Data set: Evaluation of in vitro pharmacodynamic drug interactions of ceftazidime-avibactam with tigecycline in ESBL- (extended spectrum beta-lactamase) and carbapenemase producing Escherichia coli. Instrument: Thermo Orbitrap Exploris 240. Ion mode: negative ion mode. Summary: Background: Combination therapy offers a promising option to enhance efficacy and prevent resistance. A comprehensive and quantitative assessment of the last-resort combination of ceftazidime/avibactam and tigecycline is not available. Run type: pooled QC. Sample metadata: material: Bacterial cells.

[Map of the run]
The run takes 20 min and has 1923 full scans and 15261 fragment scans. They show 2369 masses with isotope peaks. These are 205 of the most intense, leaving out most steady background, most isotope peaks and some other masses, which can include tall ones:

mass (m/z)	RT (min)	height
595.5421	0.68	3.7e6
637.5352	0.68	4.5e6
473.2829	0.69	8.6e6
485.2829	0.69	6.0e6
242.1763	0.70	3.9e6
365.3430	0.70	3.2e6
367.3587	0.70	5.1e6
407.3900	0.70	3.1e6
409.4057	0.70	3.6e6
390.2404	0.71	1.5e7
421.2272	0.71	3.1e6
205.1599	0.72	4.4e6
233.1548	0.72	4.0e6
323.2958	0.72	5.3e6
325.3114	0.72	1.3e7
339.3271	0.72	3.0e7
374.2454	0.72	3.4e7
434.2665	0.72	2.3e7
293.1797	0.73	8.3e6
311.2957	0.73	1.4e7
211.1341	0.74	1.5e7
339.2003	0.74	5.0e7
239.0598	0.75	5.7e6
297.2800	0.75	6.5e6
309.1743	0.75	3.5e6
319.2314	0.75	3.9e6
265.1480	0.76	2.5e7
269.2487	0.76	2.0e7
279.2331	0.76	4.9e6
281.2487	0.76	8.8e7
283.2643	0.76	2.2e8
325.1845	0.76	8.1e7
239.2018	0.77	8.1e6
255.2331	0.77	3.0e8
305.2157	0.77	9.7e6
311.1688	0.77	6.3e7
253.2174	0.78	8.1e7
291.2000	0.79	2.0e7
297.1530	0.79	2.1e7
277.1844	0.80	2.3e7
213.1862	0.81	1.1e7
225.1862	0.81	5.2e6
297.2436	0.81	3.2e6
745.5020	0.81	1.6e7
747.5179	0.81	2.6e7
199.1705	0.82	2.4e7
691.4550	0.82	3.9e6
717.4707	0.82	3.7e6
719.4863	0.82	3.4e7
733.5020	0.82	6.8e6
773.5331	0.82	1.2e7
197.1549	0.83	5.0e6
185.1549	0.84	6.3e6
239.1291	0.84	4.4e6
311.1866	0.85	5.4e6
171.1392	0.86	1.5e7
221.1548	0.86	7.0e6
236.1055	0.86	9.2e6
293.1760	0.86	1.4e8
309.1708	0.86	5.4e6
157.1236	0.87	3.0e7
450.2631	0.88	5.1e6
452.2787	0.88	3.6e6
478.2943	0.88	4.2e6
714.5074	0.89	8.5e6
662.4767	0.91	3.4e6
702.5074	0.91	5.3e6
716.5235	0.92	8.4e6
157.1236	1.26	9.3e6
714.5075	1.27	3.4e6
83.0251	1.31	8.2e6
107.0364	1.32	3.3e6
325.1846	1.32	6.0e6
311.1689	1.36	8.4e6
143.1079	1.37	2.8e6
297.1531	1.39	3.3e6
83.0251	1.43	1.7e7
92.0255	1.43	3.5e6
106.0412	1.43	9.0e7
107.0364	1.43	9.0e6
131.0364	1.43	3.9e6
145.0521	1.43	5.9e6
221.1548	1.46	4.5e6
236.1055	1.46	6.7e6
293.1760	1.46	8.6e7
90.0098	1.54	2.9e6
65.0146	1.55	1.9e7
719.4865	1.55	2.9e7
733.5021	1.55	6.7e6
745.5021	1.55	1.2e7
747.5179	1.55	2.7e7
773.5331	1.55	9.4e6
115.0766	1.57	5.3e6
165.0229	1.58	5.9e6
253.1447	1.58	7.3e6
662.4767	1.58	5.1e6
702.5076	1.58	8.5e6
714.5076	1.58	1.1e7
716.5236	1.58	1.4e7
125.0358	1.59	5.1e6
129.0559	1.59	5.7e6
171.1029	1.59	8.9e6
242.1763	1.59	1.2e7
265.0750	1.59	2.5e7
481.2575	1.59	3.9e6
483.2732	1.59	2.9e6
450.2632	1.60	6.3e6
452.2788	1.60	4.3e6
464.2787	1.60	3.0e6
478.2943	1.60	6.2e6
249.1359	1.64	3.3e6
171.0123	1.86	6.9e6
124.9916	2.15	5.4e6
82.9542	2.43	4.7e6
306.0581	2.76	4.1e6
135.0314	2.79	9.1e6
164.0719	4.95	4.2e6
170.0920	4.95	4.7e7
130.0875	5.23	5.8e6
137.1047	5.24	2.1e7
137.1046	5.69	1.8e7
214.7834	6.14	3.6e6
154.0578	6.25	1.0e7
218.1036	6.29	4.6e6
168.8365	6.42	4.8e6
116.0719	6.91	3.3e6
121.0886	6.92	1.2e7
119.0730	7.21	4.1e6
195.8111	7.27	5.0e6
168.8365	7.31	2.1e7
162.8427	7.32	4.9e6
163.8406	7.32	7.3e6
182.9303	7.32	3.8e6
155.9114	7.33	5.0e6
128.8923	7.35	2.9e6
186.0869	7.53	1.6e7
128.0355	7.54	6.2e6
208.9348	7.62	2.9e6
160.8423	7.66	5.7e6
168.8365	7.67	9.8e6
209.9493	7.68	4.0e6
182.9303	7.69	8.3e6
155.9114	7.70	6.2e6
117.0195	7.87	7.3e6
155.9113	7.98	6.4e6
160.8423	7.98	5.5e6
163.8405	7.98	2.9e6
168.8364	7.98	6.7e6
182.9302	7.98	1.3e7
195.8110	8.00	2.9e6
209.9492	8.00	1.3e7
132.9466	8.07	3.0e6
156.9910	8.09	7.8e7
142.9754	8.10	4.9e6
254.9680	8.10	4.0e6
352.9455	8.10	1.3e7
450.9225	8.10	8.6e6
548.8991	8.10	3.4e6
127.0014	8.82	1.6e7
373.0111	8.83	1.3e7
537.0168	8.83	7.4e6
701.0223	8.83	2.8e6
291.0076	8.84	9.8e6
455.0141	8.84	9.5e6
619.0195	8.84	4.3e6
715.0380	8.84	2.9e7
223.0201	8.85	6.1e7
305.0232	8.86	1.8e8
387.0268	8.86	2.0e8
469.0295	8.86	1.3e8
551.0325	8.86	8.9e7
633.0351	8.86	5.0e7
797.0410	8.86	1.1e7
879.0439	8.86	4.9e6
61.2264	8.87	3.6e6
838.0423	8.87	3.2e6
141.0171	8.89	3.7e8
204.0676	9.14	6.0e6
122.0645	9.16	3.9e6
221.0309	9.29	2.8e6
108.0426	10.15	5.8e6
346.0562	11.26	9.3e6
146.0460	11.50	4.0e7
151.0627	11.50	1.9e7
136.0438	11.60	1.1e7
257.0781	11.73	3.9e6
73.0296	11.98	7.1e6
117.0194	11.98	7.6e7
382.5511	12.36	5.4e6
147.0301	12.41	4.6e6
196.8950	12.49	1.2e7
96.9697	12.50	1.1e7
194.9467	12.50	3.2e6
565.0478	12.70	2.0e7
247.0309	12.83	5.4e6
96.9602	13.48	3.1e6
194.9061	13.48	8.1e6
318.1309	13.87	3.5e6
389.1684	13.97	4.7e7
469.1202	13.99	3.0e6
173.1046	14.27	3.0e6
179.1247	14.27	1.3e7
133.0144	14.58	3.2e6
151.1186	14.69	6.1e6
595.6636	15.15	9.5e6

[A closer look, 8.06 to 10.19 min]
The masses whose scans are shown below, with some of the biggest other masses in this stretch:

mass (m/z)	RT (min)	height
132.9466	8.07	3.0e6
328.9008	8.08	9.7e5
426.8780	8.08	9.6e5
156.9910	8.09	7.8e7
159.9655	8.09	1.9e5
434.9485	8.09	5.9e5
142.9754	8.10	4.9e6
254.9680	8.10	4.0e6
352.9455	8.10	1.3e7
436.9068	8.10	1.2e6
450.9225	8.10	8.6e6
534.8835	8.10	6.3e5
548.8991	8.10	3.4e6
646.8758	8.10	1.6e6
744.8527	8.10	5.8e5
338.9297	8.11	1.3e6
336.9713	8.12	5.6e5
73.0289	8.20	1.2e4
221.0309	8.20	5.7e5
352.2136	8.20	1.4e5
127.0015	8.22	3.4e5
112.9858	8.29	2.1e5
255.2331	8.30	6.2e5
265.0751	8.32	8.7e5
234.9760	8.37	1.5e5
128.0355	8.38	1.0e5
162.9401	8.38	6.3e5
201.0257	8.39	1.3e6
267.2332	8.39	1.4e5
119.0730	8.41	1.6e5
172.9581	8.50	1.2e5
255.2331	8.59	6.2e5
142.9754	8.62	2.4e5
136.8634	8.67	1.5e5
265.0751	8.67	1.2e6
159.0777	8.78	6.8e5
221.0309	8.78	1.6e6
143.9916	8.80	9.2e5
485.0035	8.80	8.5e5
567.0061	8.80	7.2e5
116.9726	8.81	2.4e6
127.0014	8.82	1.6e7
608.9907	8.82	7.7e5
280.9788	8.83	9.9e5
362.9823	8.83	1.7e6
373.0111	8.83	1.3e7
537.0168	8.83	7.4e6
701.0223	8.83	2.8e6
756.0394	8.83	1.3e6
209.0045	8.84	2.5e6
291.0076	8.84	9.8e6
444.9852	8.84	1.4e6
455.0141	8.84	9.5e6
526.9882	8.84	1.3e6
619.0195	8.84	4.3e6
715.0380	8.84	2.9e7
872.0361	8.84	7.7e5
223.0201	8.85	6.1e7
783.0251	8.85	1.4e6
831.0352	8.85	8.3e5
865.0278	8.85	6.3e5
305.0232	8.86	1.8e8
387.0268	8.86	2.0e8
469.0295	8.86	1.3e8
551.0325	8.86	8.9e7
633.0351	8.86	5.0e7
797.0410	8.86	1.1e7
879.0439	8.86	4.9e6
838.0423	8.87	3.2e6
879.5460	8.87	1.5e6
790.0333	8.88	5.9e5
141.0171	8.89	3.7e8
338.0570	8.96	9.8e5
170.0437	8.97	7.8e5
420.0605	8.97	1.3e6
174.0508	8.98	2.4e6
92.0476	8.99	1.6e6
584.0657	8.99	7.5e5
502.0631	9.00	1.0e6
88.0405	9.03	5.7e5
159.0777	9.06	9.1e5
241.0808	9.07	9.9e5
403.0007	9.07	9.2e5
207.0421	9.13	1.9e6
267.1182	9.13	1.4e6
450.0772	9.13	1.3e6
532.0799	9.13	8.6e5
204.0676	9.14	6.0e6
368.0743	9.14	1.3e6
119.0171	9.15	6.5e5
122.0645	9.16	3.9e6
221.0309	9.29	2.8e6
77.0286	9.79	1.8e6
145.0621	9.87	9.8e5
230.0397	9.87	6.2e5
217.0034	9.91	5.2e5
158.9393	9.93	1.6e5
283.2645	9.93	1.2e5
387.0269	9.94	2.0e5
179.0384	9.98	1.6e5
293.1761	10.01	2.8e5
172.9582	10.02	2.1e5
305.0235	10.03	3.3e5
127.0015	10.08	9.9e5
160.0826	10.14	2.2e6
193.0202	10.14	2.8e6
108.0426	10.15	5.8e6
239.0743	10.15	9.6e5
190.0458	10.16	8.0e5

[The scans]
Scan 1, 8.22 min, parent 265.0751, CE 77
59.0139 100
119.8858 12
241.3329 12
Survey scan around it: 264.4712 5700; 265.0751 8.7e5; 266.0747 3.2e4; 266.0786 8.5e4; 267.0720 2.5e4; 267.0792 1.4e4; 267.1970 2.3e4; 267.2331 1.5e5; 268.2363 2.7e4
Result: Best ion formula, uncertain: C10H17O6S-. A better scan would help confirm this. Confidence 0.81.
Peaks:
- 59.0139: C2H3O2-

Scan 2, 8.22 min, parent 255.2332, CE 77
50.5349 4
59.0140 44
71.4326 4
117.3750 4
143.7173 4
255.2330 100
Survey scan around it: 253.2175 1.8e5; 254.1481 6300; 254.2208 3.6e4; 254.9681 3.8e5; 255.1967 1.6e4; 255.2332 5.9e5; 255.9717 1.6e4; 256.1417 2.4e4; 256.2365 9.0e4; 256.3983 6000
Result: Likely formula C16H32O2 ([M-H]-, ion C16H31O2-). A better scan would help confirm this. Confidence 0.73.
Chance of each structure for C16H32O2 [M-H]-:
- Tetradecyl acetate, CCCCCCCCCCCCCCOC(C)=O 0.26
- tetradecan-2-yl acetate, CCCCCCCCCCCCC(C)OC(C)=O 0.03
- tetradecan-6-yl acetate, CCCCCCCCC(CCCCC)OC(C)=O 0.03
- tetradecan-7-yl acetate, CCCCCCCC(CCCCCC)OC(C)=O 0.03
- not listed 0.65
Peaks:
- 59.0140: C2H3O2- (loss of C14H28)
- 255.2330: C16H31O2- precursor

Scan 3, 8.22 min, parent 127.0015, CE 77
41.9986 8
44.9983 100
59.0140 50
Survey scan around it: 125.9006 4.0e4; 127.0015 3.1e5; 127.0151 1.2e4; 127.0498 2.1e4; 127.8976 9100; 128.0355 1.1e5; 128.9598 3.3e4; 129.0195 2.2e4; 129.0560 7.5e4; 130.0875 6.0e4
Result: Likely salt cluster ion: C3H4O4Na-. Confidence 0.97.

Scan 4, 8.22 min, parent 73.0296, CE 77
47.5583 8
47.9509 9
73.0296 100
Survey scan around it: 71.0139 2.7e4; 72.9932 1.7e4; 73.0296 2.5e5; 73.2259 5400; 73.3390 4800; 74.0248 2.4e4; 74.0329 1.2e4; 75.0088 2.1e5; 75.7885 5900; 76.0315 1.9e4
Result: The ion is C3H5O2-. A better scan would help confirm this.

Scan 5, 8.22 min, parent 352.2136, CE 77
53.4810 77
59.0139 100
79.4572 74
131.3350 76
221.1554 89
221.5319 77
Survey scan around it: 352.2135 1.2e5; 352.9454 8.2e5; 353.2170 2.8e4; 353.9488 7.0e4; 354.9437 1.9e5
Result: Best ion formula, uncertain: C19H30NO5-. Some main peaks are unassigned, so the spectrum may be mixed.

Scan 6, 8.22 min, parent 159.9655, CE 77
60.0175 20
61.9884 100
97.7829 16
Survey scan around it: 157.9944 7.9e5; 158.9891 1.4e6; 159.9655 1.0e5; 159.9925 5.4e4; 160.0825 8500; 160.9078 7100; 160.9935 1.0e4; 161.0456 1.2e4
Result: Likely salt cluster ion: C2H3NO5K-. A better scan would help confirm this. Confidence 0.95.

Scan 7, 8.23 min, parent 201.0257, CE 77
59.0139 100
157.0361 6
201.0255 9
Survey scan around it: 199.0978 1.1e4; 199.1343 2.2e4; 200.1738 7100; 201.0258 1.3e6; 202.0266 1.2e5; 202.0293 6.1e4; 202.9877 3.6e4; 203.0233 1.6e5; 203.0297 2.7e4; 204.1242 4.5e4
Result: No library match. Formula candidates: C5H13O4S2-, score 0.11.

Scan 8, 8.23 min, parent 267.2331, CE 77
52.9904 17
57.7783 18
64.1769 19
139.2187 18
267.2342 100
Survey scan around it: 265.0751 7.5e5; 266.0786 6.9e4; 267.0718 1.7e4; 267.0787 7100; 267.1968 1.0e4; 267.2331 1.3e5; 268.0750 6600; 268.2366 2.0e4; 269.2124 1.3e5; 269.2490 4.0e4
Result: Best ion formula, uncertain: C17H31O2-. A better scan would help confirm this.

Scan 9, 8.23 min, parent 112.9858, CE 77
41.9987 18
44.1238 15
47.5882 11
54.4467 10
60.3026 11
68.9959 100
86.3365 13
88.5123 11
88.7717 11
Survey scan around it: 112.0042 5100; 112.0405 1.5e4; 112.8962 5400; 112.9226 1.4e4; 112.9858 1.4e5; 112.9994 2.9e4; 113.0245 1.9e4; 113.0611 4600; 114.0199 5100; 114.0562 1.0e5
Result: [M-H]- of C2HF3O2; best candidate, uncertain: Trifluoroacetic acid, O=C(O)C(F)(F)F. Confidence 0.52. Likely class: Carboxylic acids and derivatives.
Chance of each structure for C2HF3O2 [M-H]-:
- Trifluoroacetic acid, O=C(O)C(F)(F)F 0.52
- not listed 0.48
Peaks:
- 68.9959: CF3- (loss of CO2)

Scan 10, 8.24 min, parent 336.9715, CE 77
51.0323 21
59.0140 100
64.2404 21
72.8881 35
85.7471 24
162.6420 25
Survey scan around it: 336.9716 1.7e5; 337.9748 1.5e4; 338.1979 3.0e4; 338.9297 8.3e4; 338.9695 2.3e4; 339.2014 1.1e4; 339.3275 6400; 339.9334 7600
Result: Likely salt cluster ion: C8H12O8NaK2-. A better scan would help confirm this. Confidence 0.77.

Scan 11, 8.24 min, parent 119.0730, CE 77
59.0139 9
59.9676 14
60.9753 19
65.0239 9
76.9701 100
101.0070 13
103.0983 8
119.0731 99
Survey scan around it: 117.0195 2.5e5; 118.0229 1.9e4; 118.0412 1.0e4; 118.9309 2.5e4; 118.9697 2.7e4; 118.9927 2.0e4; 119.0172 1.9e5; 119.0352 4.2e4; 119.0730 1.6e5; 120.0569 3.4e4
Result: Reads as inorganic or metal-containing ion. Confidence 0.80. The spectrum may be mixed.

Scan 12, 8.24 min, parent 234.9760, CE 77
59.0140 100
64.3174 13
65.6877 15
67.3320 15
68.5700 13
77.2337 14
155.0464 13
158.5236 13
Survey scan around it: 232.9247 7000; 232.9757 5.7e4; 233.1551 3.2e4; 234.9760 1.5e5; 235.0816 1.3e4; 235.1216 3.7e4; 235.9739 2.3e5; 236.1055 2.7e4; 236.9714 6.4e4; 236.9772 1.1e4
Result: Reads as inorganic or metal-containing ion. A better scan would help confirm this. Confidence 0.78.

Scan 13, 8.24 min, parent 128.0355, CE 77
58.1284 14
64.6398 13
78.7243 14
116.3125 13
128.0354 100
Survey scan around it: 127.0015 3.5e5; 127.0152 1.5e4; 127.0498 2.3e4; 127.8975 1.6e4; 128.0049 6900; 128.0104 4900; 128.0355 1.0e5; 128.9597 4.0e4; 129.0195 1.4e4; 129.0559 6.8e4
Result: Best ion formula, uncertain: C5H6NO3-. A better scan would help confirm this.

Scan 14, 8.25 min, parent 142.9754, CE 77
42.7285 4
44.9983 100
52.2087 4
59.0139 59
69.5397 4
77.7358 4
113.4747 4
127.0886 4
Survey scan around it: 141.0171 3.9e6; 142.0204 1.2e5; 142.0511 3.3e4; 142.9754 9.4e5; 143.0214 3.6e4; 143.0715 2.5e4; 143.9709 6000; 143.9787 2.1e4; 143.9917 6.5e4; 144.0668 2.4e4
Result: Likely salt cluster ion: C3H4O4K-. A better scan would help confirm this. Confidence 0.95.

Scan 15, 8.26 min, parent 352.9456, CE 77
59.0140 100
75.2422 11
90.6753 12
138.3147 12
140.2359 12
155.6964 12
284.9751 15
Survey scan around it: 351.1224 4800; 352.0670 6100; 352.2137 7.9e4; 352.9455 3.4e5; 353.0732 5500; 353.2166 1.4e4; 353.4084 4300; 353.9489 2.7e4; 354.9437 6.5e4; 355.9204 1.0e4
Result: Best ion formula, uncertain: C9H5O13S-. A better scan would help confirm this.

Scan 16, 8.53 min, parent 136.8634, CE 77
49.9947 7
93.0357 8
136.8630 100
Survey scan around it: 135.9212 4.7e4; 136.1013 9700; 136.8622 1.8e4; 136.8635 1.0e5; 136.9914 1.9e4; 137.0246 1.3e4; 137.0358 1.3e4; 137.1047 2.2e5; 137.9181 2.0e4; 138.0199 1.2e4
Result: Reads as inorganic or metal-containing ion. A better scan would help confirm this. Confidence 0.78. The spectrum may be mixed.

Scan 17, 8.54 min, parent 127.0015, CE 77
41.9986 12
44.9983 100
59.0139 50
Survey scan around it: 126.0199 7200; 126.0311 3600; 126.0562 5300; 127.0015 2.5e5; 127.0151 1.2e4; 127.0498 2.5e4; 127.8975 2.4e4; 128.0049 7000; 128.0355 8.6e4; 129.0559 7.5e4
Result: Likely salt cluster ion: C3H4O4Na-. Confidence 0.97.

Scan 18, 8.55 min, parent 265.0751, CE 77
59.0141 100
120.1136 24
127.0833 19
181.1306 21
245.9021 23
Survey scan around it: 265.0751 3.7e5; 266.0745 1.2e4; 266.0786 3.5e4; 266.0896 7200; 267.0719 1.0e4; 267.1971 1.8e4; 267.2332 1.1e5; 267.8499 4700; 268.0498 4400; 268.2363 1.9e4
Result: Best ion formula, uncertain: C10H17O6S-. A better scan would help confirm this. Confidence 0.82.
Peaks:
- 59.0141: C2H3O2-

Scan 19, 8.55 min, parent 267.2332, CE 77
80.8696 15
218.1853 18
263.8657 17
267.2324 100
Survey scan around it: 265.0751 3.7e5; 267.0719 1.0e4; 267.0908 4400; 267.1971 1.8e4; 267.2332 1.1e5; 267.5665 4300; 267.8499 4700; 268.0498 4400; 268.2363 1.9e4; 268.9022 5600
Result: Best ion formula, uncertain: C17H31O2-.

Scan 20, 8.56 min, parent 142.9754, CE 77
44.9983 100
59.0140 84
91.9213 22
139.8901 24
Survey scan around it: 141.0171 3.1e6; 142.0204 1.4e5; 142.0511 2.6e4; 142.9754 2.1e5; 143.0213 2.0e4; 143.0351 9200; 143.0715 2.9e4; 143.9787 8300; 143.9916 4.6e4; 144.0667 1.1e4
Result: Likely salt cluster ion: C3H4O4K-. A better scan would help confirm this. Confidence 0.95.

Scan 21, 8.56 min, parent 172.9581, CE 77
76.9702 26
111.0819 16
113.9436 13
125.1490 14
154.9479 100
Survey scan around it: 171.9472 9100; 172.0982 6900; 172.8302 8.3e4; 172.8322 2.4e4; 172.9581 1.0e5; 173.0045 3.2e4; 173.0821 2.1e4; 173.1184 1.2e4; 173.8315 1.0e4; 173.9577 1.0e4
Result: Reads as inorganic or metal-containing ion. Confidence 0.80. The spectrum may be mixed.

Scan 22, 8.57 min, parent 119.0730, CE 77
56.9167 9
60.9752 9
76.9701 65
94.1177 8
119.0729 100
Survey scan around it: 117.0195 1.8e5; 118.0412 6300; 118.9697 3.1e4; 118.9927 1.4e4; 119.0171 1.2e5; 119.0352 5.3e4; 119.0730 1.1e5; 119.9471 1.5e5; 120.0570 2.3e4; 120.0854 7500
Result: Reads as inorganic or metal-containing ion. A better scan would help confirm this. Confidence 0.78. The spectrum may be mixed.

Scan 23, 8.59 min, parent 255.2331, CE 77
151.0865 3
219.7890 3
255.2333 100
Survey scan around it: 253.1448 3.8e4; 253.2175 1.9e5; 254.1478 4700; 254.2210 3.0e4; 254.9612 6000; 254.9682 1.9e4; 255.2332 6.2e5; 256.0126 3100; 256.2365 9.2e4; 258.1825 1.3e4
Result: The ion is C16H31O2-. A better scan would help confirm this.

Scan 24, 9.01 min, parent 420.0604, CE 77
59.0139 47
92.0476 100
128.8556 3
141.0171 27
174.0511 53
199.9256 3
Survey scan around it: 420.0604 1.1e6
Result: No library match. Formula candidates: C20H14F3NO4P-, score 0.89. Top candidate: [M-H]- of C20H15F3NO4P.

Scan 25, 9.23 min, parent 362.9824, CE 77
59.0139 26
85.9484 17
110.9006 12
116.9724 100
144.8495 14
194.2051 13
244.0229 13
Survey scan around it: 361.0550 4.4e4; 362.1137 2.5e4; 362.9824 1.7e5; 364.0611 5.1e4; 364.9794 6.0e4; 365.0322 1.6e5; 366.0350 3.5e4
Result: Reads as inorganic or metal-containing ion. Confidence 0.80.

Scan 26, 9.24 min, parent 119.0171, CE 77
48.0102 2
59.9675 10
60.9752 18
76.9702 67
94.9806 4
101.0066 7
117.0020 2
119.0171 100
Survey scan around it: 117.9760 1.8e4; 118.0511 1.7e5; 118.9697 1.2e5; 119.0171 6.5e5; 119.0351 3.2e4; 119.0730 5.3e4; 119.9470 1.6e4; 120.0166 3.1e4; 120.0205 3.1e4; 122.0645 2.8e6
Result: Best ion formula, uncertain: C4H7O2S-. Confidence 0.51.
Peaks:
- 60.9752: CHOS- (loss of C3H6O)
- 76.9702: CHO2S- (loss of C3H6)
- 101.0066: C4H5OS- (loss of H2O)
- 119.0171: C4H7O2S- precursor

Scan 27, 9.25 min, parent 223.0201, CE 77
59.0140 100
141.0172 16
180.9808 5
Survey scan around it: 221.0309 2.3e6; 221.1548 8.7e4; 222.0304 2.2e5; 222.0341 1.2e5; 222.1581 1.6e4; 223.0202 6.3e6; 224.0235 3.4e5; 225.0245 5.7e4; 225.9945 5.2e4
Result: Likely salt cluster ion: C6H9O6Na2-. Confidence 0.97.

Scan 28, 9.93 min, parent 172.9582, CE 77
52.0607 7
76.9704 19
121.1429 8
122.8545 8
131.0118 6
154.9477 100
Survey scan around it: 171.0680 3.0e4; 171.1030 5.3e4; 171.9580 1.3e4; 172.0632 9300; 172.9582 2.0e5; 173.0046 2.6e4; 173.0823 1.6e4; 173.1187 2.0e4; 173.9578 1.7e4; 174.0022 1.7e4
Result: The ion is C2H5O5S2-. A better scan would help confirm this. Confidence 0.96.
Peaks:
- 76.9704: CHO2S- (loss of CH4O3S)
- 154.9477: C2H3O4S2- (loss of H2O)

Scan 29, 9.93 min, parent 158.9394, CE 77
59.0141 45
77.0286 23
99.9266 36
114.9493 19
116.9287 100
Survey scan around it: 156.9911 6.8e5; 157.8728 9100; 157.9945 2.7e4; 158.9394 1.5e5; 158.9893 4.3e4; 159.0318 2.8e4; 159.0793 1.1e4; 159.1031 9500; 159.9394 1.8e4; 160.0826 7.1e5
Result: Reads as inorganic or metal-containing ion. Confidence 0.80.

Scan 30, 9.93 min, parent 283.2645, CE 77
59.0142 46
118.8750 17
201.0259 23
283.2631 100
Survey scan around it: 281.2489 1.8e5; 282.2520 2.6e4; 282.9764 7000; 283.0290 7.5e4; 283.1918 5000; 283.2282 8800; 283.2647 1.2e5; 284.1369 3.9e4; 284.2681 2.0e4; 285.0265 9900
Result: Likely formula C18H36O2 ([M-H]-, ion C18H35O2-). Confidence 0.78.
Chance of each structure for C18H36O2 [M-H]-:
- Palmityl acetate, CCCCCCCCCCCCCCCCOC(C)=O 0.34
- not listed 0.66
Peaks:
- 59.0142: C2H3O2-
- 283.2631: C18H35O2- precursor

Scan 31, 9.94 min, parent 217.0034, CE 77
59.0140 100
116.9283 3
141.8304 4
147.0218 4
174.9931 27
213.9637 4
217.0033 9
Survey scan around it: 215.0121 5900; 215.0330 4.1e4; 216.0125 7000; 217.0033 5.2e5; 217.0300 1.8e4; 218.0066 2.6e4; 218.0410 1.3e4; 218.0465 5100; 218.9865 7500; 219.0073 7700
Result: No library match. Formula candidates: C4H11O6P2-, score 0.61. Top candidate: [M-H]- of C4H12O6P2. Assuming C4H11O6P2-: fragments: 174.9931 C2H9O5P2-, 59.0140 C2H3O2-. Precursor loses C2H2O to 174.9931.

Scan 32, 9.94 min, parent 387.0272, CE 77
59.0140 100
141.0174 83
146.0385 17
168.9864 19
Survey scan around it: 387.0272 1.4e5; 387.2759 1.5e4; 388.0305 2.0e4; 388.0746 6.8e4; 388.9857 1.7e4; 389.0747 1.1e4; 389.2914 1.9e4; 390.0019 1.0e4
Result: Likely salt cluster ion: C10H15O10Na4-. A better scan would help confirm this. Confidence 0.82.

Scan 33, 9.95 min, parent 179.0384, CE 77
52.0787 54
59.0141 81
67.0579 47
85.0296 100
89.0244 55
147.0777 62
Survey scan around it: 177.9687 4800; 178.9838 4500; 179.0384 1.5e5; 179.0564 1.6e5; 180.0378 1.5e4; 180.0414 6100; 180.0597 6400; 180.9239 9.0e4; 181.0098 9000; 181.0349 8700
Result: Best ion formula, uncertain: C6H11O4S-. Confidence 0.85. The spectrum may be mixed.
Chance of each structure for C6H12O4S [M-H]-:
- 5-(2-sulfanylethyl)oxolane-2,3,4-triol, OC1OC(CCS)C(O)C1O 0.14
- 3,4,5,6-tetrahydroxyhexanethial, OCC(O)C(O)C(O)CC=S 0.07
- 2,4,5,6-tetrahydroxyhexane-3-thione, CC(O)C(=S)C(O)C(O)CO 0.06
- 1,2,4-trihydroxy-5-sulfanylhexan-3-one, CC(S)C(O)C(=O)C(O)CO 0.05
- not listed 0.68
Peaks:
- 59.0141: C2H3O2- (loss of C4H8O2S)
- 85.0296: C4H5O2- (loss of C2H6O2S)
- 89.0244: C3H5O3- (loss of C3H6OS)

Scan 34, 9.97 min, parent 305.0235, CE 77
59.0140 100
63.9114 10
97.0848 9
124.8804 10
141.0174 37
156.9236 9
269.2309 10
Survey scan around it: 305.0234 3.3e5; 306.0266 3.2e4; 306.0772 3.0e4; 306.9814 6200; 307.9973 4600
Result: Likely salt cluster ion: C8H12O8Na3-. A better scan would help confirm this. Confidence 0.95.

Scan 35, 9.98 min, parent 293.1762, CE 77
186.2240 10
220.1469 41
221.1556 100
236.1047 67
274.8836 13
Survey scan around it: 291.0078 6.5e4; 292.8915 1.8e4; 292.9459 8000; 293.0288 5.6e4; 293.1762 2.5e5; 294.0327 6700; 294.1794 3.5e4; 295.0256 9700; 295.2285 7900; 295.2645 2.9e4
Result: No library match. Formula candidates: C17H25O4-, score 0.88.

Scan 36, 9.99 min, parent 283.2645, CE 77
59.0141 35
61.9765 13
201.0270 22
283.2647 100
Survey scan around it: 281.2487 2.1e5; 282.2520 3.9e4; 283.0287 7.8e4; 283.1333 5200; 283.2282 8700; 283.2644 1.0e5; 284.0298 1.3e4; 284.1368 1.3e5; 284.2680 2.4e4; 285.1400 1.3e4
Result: Likely formula C18H36O2 ([M-H]-, ion C18H35O2-).

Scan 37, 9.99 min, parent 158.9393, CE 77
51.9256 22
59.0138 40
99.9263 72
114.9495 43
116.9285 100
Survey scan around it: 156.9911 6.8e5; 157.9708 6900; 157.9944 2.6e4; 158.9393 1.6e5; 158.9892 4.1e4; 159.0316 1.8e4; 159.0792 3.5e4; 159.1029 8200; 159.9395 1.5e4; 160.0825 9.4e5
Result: Reads as inorganic or metal-containing ion. Confidence 0.80.

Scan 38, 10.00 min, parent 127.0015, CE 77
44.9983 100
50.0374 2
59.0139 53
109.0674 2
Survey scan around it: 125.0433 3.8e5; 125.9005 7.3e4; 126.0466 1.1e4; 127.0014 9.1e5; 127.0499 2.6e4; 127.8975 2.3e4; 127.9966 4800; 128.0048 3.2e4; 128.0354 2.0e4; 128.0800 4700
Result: Likely salt cluster ion: C3H4O4Na-. A better scan would help confirm this. Confidence 0.95.

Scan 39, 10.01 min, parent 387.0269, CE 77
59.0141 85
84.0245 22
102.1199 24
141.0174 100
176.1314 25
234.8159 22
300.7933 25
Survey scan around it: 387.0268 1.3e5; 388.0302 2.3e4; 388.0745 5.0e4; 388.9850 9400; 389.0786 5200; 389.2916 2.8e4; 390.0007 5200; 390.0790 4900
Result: Likely salt cluster ion: C10H15O10Na4-. A better scan would help confirm this. Confidence 0.81.

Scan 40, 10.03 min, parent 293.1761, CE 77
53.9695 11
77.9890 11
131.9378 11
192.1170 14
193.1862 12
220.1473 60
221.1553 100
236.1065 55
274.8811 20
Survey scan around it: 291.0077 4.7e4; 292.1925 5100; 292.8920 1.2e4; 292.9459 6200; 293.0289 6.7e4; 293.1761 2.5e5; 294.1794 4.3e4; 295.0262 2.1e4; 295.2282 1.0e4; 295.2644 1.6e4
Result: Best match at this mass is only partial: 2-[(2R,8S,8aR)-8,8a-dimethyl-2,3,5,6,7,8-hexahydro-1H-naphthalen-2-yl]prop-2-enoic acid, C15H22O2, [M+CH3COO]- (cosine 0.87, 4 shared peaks). Formula candidates: C17H25O4-, score 0.86. Top candidate: [M+CH3COO]- of C15H22O2.

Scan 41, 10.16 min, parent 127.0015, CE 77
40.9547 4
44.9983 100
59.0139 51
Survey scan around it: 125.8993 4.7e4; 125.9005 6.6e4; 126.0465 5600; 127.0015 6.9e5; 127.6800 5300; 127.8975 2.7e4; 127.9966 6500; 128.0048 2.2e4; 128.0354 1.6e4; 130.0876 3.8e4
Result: Likely salt cluster ion: C3H4O4Na-. Confidence 0.97.

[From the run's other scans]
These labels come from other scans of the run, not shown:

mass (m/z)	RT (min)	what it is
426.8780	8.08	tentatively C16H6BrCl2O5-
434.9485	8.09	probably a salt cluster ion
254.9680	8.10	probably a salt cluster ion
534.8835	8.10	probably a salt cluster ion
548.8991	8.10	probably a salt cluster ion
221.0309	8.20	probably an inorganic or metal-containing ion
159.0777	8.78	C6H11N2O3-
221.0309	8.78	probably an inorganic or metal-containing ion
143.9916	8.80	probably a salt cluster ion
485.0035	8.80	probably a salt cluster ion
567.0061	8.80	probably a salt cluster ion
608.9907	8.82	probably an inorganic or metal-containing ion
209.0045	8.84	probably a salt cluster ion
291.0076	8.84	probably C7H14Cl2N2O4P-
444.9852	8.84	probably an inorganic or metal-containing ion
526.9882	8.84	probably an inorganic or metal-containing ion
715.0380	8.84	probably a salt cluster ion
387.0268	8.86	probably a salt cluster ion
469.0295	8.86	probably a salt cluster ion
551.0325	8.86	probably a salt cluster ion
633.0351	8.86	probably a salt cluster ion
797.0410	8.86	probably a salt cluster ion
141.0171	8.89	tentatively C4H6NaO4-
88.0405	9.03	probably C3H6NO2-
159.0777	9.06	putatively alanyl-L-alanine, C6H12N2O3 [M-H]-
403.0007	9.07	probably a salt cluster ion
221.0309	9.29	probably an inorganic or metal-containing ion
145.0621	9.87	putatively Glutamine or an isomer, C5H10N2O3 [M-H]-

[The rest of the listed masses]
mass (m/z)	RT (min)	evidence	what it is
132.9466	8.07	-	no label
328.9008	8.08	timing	probably [M+Cl]- of the molecule that gives 352.9455 (tentatively C7H2O11S)
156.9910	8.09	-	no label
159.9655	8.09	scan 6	probably a salt cluster ion
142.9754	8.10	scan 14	probably a salt cluster ion
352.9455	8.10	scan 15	tentatively C9H5O13S-, which with 338.9297 and 328.9008 fits [M+CH3COO]- of C7H2O11S
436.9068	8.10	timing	probably [M+HCOO]- of the molecule that gives 426.8780 (tentatively C16H6BrClO5)
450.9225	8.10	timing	probably [M+CH3COO]- of the molecule that gives 426.8780 (tentatively C16H6BrClO5)
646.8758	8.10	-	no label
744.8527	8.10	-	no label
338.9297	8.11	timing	probably [M+HCOO]- of the molecule that gives 352.9455 (tentatively C7H2O11S)
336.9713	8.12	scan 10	probably a salt cluster ion
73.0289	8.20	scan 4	probably C3H5O2-
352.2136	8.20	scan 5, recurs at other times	tentatively C19H30NO5- (the spectrum may be mixed) (perhaps background, or a peak's tail)
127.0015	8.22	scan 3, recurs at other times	probably a salt cluster ion (perhaps background, or a peak's tail)
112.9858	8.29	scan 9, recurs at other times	tentatively Trifluoroacetic acid, C2HF3O2 [M-H]-, usually a lab contaminant (perhaps background, or a peak's tail)
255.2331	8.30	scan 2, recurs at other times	probably C16H32O2 [M-H]- (perhaps background, or a peak's tail)
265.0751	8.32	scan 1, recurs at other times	tentatively C10H17O6S- (perhaps background, or a peak's tail)
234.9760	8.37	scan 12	probably an inorganic or metal-containing ion
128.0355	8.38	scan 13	tentatively C5H6NO3-
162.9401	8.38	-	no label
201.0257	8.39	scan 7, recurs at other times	no label (perhaps background, or a peak's tail)
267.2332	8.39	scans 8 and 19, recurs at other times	tentatively C17H31O2- (perhaps background, or a peak's tail)
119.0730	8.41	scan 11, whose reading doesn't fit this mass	no label
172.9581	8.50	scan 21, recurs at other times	probably an inorganic or metal-containing ion (perhaps background, or a peak's tail)
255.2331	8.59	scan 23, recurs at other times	probably C16H31O2- (perhaps background, or a peak's tail)
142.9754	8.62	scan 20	probably a salt cluster ion
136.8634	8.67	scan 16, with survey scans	probably an isotope peak of 134.8663
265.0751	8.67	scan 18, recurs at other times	tentatively C10H17O6S- (perhaps background, or a peak's tail)
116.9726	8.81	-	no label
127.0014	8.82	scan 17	probably a salt cluster ion
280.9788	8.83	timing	probably [M+Cl]- of the molecule that gives 291.0076 (C6H13Cl2N2O2P)
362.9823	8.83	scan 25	probably an inorganic or metal-containing ion
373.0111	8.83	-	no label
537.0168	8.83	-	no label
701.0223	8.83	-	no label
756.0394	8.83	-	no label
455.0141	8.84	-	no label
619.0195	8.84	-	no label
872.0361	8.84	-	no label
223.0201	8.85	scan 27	probably a salt cluster ion
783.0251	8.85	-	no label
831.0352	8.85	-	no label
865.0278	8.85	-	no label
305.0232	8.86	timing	probably [M+CH3COO]- of the molecule that gives 291.0076 (C6H13Cl2N2O2P)
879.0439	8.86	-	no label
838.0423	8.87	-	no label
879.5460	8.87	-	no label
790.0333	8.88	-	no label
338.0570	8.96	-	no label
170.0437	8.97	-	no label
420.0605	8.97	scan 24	no label
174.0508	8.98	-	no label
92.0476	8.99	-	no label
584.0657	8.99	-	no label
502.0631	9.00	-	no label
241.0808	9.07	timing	probably [M-H+CH3COONa]- of the molecule that gives 159.0777 (putatively alanyl-L-alanine)
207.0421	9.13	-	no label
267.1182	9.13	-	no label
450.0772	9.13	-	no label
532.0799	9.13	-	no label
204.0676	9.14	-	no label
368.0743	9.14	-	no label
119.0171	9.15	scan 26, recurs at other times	tentatively C4H7O2S- (perhaps background, or a peak's tail)
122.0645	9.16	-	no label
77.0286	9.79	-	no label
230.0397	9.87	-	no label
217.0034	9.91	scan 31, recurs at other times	no label (perhaps background, or a peak's tail)
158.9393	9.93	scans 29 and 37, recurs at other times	probably an inorganic or metal-containing ion (perhaps background, or a peak's tail)
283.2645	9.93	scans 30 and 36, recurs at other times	probably C18H36O2 [M-H]- (perhaps background, or a peak's tail)
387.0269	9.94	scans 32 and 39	probably a salt cluster ion
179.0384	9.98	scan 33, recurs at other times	tentatively C6H11O4S- (the spectrum may be mixed) (perhaps background, or a peak's tail)
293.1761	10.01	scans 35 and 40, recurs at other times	no label (perhaps background, or a peak's tail)
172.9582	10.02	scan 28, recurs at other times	probably C2H5O5S2- (perhaps background, or a peak's tail)
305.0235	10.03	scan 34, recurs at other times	probably a salt cluster ion (perhaps background, or a peak's tail)
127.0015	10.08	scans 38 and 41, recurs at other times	probably a salt cluster ion (perhaps background, or a peak's tail)
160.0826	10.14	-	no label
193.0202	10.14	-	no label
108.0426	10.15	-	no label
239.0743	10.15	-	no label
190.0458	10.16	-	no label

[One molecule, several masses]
- At 8.08 min, 3 masses probably come from one molecule, C16H6BrClO5: 426.8780 [M+Cl]-, 436.9068 [M+HCOO]- and 450.9225 [M+CH3COO]-.
- At 8.10 min, 3 masses probably come from one molecule, C7H2O11S: 352.9455 [M+CH3COO]-, 338.9297 [M+HCOO]- and 328.9008 [M+Cl]-.
- At 8.84 min, 3 masses probably come from one molecule, C6H13Cl2N2O2P: 291.0076 [M+HCOO]-, 305.0232 [M+CH3COO]- and 280.9788 [M+Cl]-.
- At 9.06 min, 2 masses probably come from one molecule, putatively alanyl-L-alanine (C6H12N2O3): 159.0777 [M-H]- and 241.0808 [M-H+CH3COONa]-.